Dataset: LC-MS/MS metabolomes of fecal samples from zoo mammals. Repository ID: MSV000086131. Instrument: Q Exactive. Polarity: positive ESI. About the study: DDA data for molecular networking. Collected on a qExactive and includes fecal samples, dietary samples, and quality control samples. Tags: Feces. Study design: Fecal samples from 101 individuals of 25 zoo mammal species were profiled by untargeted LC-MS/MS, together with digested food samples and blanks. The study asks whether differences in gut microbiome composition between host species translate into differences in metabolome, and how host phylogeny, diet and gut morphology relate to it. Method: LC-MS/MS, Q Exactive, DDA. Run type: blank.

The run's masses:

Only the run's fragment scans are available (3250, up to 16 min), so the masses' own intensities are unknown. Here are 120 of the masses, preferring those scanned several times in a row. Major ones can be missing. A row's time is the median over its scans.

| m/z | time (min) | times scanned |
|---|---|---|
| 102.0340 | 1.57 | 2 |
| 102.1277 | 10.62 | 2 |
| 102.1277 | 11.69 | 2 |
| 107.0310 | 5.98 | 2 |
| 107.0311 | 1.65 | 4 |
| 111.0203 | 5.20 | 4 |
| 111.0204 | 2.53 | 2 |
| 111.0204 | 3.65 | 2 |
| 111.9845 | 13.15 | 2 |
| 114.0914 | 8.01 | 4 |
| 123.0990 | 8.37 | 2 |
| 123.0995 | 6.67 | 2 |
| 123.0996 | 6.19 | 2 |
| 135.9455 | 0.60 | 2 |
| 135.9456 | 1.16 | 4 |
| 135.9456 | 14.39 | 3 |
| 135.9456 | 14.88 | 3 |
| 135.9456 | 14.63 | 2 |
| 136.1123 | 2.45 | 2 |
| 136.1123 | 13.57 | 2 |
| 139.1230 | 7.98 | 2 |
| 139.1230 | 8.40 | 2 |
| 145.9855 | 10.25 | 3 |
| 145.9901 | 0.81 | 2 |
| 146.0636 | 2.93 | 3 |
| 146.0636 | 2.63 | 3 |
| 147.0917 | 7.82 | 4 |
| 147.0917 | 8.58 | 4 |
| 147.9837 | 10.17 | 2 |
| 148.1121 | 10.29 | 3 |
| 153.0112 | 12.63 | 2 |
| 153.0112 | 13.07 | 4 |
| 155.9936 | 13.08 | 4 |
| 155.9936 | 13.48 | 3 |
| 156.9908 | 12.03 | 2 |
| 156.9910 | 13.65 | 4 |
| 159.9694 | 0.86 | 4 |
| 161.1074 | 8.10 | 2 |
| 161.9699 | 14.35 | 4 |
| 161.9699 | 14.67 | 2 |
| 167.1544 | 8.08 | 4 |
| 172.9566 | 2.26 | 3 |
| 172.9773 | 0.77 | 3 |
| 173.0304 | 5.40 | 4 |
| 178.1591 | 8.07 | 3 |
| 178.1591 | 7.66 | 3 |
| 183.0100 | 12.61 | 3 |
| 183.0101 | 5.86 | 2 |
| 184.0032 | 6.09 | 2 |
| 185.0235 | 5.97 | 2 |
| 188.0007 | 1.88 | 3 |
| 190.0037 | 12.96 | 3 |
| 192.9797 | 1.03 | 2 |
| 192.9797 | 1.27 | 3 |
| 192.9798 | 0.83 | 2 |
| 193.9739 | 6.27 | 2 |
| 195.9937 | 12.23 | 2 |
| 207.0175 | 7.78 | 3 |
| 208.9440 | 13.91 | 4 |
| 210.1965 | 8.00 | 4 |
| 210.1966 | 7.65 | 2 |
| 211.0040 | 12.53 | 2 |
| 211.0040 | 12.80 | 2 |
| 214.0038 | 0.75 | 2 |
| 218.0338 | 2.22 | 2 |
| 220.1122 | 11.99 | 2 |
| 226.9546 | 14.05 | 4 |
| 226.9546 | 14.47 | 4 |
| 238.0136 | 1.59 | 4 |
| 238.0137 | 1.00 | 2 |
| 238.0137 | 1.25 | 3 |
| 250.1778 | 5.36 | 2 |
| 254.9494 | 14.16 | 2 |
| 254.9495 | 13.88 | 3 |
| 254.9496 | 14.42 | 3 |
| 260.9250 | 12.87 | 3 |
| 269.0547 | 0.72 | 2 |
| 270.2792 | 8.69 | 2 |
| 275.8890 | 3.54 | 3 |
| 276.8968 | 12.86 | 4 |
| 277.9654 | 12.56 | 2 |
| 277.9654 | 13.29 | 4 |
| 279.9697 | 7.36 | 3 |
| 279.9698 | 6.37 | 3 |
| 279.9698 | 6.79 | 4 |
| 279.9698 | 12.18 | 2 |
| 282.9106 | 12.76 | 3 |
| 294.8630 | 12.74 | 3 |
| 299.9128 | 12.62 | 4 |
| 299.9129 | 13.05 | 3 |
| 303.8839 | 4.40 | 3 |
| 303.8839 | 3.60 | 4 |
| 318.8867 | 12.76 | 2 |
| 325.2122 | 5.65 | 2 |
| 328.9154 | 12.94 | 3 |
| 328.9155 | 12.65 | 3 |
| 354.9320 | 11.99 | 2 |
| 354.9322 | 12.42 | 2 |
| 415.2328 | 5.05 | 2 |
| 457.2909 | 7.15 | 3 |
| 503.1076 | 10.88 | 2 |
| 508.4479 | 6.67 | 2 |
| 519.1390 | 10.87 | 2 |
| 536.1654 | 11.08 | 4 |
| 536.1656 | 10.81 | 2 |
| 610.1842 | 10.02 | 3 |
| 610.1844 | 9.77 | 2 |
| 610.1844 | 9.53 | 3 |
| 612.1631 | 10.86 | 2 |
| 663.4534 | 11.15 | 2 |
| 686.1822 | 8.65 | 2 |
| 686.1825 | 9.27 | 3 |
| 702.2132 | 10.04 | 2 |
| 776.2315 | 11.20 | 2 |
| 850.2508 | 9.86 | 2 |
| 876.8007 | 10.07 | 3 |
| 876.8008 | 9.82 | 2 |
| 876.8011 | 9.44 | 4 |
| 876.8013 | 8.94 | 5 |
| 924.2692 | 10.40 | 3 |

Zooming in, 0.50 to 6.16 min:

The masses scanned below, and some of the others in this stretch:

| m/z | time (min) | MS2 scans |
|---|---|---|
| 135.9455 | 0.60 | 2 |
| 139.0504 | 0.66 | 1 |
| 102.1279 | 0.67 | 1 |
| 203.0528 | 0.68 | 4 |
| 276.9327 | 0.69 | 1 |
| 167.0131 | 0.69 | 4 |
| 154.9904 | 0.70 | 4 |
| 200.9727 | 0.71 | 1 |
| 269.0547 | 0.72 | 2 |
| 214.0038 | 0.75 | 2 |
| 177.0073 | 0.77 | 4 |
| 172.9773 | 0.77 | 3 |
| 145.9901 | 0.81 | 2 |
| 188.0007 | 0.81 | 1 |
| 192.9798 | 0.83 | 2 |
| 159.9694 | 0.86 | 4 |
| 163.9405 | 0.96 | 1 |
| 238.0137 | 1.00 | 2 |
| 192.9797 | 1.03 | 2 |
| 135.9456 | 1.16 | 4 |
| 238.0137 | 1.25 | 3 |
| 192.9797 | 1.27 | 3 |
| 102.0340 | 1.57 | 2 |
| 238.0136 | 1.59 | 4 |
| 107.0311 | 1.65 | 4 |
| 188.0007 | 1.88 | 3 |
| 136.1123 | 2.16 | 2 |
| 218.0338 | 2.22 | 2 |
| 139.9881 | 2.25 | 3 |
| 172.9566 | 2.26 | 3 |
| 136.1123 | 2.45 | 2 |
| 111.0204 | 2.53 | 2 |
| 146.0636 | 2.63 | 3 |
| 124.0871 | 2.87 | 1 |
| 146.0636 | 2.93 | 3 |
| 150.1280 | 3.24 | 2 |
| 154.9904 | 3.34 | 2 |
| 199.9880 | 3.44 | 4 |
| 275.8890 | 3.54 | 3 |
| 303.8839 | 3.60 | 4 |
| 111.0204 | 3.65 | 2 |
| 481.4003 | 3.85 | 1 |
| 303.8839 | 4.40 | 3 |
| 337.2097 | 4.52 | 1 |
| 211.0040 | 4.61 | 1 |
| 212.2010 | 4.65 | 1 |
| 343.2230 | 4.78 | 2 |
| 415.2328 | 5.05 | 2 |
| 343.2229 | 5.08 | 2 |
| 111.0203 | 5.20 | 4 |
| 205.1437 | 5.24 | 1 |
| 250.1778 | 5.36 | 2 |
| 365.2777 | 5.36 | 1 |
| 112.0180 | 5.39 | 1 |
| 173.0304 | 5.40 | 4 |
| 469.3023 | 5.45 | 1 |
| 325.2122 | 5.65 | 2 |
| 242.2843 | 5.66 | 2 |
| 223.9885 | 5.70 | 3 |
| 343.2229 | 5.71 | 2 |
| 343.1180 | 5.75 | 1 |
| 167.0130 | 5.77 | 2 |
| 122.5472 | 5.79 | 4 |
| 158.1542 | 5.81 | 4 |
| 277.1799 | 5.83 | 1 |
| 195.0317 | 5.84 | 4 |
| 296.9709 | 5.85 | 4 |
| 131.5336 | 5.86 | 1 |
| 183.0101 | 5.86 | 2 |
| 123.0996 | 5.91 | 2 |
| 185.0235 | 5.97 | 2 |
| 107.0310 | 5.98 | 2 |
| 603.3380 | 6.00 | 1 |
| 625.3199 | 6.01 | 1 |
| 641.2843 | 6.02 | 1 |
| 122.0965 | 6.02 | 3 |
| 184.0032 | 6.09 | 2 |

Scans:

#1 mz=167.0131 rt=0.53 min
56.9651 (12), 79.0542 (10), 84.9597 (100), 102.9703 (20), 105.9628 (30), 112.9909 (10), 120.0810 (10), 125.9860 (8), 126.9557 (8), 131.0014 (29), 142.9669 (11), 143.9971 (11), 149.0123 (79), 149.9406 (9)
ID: Likely calcium adduct ion: CaC5H7N2O2+.

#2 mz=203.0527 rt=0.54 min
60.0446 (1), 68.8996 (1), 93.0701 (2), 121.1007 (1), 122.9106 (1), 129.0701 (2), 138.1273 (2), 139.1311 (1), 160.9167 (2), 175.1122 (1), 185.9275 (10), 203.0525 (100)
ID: Reads as inorganic or metal-containing ion. This scan alone may not settle the call.

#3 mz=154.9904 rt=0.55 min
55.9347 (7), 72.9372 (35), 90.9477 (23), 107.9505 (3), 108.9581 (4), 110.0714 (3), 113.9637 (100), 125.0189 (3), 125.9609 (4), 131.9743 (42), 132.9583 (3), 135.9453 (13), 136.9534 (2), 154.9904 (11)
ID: Reads as inorganic or metal-containing ion.

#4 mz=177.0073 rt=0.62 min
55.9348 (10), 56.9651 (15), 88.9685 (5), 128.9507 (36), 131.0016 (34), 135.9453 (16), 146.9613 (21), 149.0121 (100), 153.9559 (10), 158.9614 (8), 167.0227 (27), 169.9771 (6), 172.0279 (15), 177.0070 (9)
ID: Reads as metal adduct ion.

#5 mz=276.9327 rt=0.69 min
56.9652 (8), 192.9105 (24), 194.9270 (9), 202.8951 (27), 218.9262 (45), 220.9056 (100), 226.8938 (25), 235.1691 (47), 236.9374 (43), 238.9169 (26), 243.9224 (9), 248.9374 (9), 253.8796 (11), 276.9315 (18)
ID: Reads as inorganic or metal-containing ion.

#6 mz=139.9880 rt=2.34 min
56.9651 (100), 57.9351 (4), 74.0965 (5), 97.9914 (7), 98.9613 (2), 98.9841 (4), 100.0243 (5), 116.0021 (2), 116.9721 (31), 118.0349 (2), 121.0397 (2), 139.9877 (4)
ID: Reads as inorganic or metal-containing ion.

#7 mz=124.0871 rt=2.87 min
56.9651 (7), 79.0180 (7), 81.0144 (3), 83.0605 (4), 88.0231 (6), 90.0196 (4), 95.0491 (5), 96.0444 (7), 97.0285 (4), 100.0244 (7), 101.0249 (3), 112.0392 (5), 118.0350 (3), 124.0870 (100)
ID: Ion formula probably C6H10N3+.

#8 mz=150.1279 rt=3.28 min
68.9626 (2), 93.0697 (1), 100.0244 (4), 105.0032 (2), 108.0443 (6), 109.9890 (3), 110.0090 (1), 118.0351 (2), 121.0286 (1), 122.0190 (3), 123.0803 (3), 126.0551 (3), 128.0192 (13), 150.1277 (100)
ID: Ion formula probably C10H16N+. The call may need more than this one scan.

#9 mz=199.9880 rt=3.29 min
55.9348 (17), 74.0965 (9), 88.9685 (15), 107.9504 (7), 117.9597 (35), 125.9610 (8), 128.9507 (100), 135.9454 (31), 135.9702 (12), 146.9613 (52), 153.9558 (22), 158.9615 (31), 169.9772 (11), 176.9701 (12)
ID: Reads as inorganic or metal-containing ion.

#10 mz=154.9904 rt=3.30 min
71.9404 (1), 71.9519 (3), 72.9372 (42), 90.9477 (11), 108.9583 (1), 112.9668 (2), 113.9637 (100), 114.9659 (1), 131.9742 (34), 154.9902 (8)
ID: Reads as inorganic or metal-containing ion.

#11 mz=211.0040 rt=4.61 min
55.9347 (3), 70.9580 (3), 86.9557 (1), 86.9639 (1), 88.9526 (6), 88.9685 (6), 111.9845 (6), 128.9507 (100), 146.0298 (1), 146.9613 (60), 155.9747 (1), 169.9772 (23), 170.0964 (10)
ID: Reads as inorganic or metal-containing ion.

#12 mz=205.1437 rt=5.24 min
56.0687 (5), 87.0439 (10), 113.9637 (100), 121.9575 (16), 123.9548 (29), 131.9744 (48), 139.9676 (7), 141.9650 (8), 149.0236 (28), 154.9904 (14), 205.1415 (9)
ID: Reads as inorganic or metal-containing ion.

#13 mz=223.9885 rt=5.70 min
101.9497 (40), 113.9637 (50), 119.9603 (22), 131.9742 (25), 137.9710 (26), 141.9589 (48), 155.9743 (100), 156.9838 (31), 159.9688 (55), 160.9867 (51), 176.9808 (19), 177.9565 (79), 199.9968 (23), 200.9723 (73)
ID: Reads as inorganic or metal-containing ion.

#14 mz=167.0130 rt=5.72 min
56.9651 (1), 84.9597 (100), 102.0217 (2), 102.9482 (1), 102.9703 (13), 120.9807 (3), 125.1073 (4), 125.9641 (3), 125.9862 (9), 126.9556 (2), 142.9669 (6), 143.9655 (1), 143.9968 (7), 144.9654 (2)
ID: Reads as inorganic or metal-containing ion.

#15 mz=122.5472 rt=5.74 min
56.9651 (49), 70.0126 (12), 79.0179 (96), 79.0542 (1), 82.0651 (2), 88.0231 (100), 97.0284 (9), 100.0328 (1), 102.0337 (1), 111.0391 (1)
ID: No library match. No formula scored well.

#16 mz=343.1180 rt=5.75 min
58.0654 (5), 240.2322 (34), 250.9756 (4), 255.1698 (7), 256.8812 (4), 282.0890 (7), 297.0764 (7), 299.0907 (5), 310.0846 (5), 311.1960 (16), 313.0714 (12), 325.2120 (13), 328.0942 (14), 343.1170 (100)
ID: Likely formula C19H18O6 ([M+H]+, ion C19H19O6+).

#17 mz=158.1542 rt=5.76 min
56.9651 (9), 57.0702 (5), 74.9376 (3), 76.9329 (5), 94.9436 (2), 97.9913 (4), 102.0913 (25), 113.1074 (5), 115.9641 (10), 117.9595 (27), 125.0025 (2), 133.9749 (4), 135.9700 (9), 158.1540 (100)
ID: The ion is C9H20NO+. This scan alone may not settle the call.

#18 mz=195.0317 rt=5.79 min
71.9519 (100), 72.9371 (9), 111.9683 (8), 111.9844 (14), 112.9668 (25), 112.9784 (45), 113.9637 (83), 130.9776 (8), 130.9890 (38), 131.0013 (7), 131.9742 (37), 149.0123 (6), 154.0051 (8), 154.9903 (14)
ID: Reads as inorganic or metal-containing ion.

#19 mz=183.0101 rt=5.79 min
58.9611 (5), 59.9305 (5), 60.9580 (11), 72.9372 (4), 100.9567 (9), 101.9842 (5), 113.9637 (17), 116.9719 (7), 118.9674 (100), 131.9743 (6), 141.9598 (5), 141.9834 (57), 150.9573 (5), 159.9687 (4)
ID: Reads as inorganic or metal-containing ion.

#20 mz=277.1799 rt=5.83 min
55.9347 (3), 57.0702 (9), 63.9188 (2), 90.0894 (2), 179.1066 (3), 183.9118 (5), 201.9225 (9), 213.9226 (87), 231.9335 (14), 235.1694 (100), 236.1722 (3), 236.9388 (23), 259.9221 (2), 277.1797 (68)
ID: Ion formula probably C17H25O3+. This scan alone may not settle the call.

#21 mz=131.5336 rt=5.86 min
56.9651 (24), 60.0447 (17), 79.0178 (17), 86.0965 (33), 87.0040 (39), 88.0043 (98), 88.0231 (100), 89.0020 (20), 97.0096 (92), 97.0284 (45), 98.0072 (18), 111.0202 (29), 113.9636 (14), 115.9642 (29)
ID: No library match. No formula scored well.

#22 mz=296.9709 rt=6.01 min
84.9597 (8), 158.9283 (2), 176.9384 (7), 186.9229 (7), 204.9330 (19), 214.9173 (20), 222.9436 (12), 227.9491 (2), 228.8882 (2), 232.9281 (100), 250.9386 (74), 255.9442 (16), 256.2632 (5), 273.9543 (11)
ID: Reads as inorganic or metal-containing ion.

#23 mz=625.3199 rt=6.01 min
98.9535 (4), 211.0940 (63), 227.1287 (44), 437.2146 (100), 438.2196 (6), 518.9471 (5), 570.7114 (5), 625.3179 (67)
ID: Ion formula probably C30H50NaO12+.

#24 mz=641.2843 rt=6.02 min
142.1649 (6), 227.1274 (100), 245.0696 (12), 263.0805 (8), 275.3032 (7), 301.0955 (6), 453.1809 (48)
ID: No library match. Formula candidates: C33H47NaO9P+, score 0.15.

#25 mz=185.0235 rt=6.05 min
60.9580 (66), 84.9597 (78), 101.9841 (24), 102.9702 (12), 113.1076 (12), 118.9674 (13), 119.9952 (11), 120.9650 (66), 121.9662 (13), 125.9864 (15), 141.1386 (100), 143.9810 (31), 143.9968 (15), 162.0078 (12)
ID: Reads as inorganic or metal-containing ion.

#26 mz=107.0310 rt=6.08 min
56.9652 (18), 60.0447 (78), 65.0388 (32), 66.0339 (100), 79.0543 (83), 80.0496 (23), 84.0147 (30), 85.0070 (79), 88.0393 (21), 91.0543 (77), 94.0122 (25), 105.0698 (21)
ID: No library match. No formula scored well.

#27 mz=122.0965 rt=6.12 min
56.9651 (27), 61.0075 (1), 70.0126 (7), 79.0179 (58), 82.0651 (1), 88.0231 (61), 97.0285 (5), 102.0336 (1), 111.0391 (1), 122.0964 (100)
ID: Ion formula probably C8H12N+. The call may need more than this one scan. Much of the strong signal is not assigned to this ion.

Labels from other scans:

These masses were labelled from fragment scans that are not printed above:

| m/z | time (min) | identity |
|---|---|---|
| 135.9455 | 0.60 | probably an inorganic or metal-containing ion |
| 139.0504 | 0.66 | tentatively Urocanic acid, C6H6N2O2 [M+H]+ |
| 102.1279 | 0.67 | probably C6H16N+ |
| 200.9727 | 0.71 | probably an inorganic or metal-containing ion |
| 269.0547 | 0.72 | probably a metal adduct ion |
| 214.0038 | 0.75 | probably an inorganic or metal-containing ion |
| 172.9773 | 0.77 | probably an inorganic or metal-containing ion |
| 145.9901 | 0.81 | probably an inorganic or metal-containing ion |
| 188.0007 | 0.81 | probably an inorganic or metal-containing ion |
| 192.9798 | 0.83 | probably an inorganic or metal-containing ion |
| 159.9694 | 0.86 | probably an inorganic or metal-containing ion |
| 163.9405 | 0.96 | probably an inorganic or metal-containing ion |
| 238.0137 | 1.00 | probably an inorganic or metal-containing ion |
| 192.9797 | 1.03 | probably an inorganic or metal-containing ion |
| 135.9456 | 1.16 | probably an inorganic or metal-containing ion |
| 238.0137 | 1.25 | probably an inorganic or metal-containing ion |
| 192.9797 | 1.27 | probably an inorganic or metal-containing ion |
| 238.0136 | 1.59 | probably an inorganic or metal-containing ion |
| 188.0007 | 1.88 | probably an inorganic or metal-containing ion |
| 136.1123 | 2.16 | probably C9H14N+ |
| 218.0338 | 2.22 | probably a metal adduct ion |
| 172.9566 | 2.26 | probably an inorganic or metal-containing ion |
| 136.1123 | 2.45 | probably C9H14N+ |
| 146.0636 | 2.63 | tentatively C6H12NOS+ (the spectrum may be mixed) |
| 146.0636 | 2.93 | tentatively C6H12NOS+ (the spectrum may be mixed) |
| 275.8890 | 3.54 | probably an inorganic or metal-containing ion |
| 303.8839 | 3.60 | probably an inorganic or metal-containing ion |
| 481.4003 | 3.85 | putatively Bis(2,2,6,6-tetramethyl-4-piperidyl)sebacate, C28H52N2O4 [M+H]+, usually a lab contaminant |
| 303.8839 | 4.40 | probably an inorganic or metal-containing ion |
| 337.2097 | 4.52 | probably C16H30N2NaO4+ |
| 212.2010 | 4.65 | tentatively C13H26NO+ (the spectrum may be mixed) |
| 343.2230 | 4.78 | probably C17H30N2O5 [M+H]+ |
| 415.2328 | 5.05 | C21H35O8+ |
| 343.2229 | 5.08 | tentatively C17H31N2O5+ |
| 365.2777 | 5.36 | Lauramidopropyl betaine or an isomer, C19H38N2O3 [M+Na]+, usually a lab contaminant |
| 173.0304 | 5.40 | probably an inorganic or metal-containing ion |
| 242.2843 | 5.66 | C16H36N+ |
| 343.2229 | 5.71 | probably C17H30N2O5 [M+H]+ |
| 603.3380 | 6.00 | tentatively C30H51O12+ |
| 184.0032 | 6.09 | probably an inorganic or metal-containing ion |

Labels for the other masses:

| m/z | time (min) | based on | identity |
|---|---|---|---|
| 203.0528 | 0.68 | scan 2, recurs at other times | probably an inorganic or metal-containing ion (perhaps background, or a peak's tail) |
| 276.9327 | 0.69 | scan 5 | probably an inorganic or metal-containing ion |
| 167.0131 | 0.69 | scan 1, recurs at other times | probably a calcium adduct ion (perhaps background, or a peak's tail) |
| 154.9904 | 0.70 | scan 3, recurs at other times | probably an inorganic or metal-containing ion (perhaps background, or a peak's tail) |
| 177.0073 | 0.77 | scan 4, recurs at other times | probably a metal adduct ion (perhaps background, or a peak's tail) |
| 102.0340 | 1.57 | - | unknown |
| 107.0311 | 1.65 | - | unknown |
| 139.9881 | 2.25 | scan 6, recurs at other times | probably an inorganic or metal-containing ion (perhaps background, or a peak's tail) |
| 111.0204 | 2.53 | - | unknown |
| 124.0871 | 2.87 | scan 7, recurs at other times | tentatively C6H10N3+ (perhaps background, or a peak's tail) |
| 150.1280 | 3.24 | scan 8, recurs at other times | tentatively C10H16N+ (perhaps background, or a peak's tail) |
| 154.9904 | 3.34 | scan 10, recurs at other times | probably an inorganic or metal-containing ion (perhaps background, or a peak's tail) |
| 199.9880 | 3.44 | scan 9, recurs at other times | probably an inorganic or metal-containing ion (perhaps background, or a peak's tail) |
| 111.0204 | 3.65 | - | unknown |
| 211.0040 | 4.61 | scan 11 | probably an inorganic or metal-containing ion |
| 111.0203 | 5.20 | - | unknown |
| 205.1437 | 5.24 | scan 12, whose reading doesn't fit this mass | unknown |
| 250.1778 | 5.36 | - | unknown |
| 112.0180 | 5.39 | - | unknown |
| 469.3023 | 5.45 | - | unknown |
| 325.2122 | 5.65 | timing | probably [M+H-H2O]+ of the molecule that gives 343.2229 (C17H30N2O5) |
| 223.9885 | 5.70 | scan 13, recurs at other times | probably an inorganic or metal-containing ion (perhaps background, or a peak's tail) |
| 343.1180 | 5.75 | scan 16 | probably C19H18O6 [M+H]+ |
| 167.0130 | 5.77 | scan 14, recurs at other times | probably an inorganic or metal-containing ion (perhaps background, or a peak's tail) |
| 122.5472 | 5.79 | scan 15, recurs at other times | unknown (perhaps background, or a peak's tail) |
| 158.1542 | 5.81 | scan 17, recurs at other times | probably C9H20NO+ (perhaps background, or a peak's tail) |
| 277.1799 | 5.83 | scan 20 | tentatively C17H25O3+ |
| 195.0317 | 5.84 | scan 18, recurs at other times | probably an inorganic or metal-containing ion (perhaps background, or a peak's tail) |
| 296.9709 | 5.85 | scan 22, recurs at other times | probably an inorganic or metal-containing ion (perhaps background, or a peak's tail) |
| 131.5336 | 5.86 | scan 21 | unknown |
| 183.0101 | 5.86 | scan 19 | probably an inorganic or metal-containing ion |
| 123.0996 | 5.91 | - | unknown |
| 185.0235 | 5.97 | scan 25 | probably an inorganic or metal-containing ion |
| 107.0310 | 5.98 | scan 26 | unknown |
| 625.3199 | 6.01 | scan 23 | tentatively C30H50NaO12+ |
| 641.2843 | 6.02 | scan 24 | unknown |
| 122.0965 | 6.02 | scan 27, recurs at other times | tentatively C8H12N+ (the spectrum may be mixed) (perhaps background, or a peak's tail) |

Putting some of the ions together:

- At 5.71 min, 2 masses probably come from one molecule, C17H30N2O5: 343.2229 [M+H]+ and 325.2122 [M+H-H2O]+.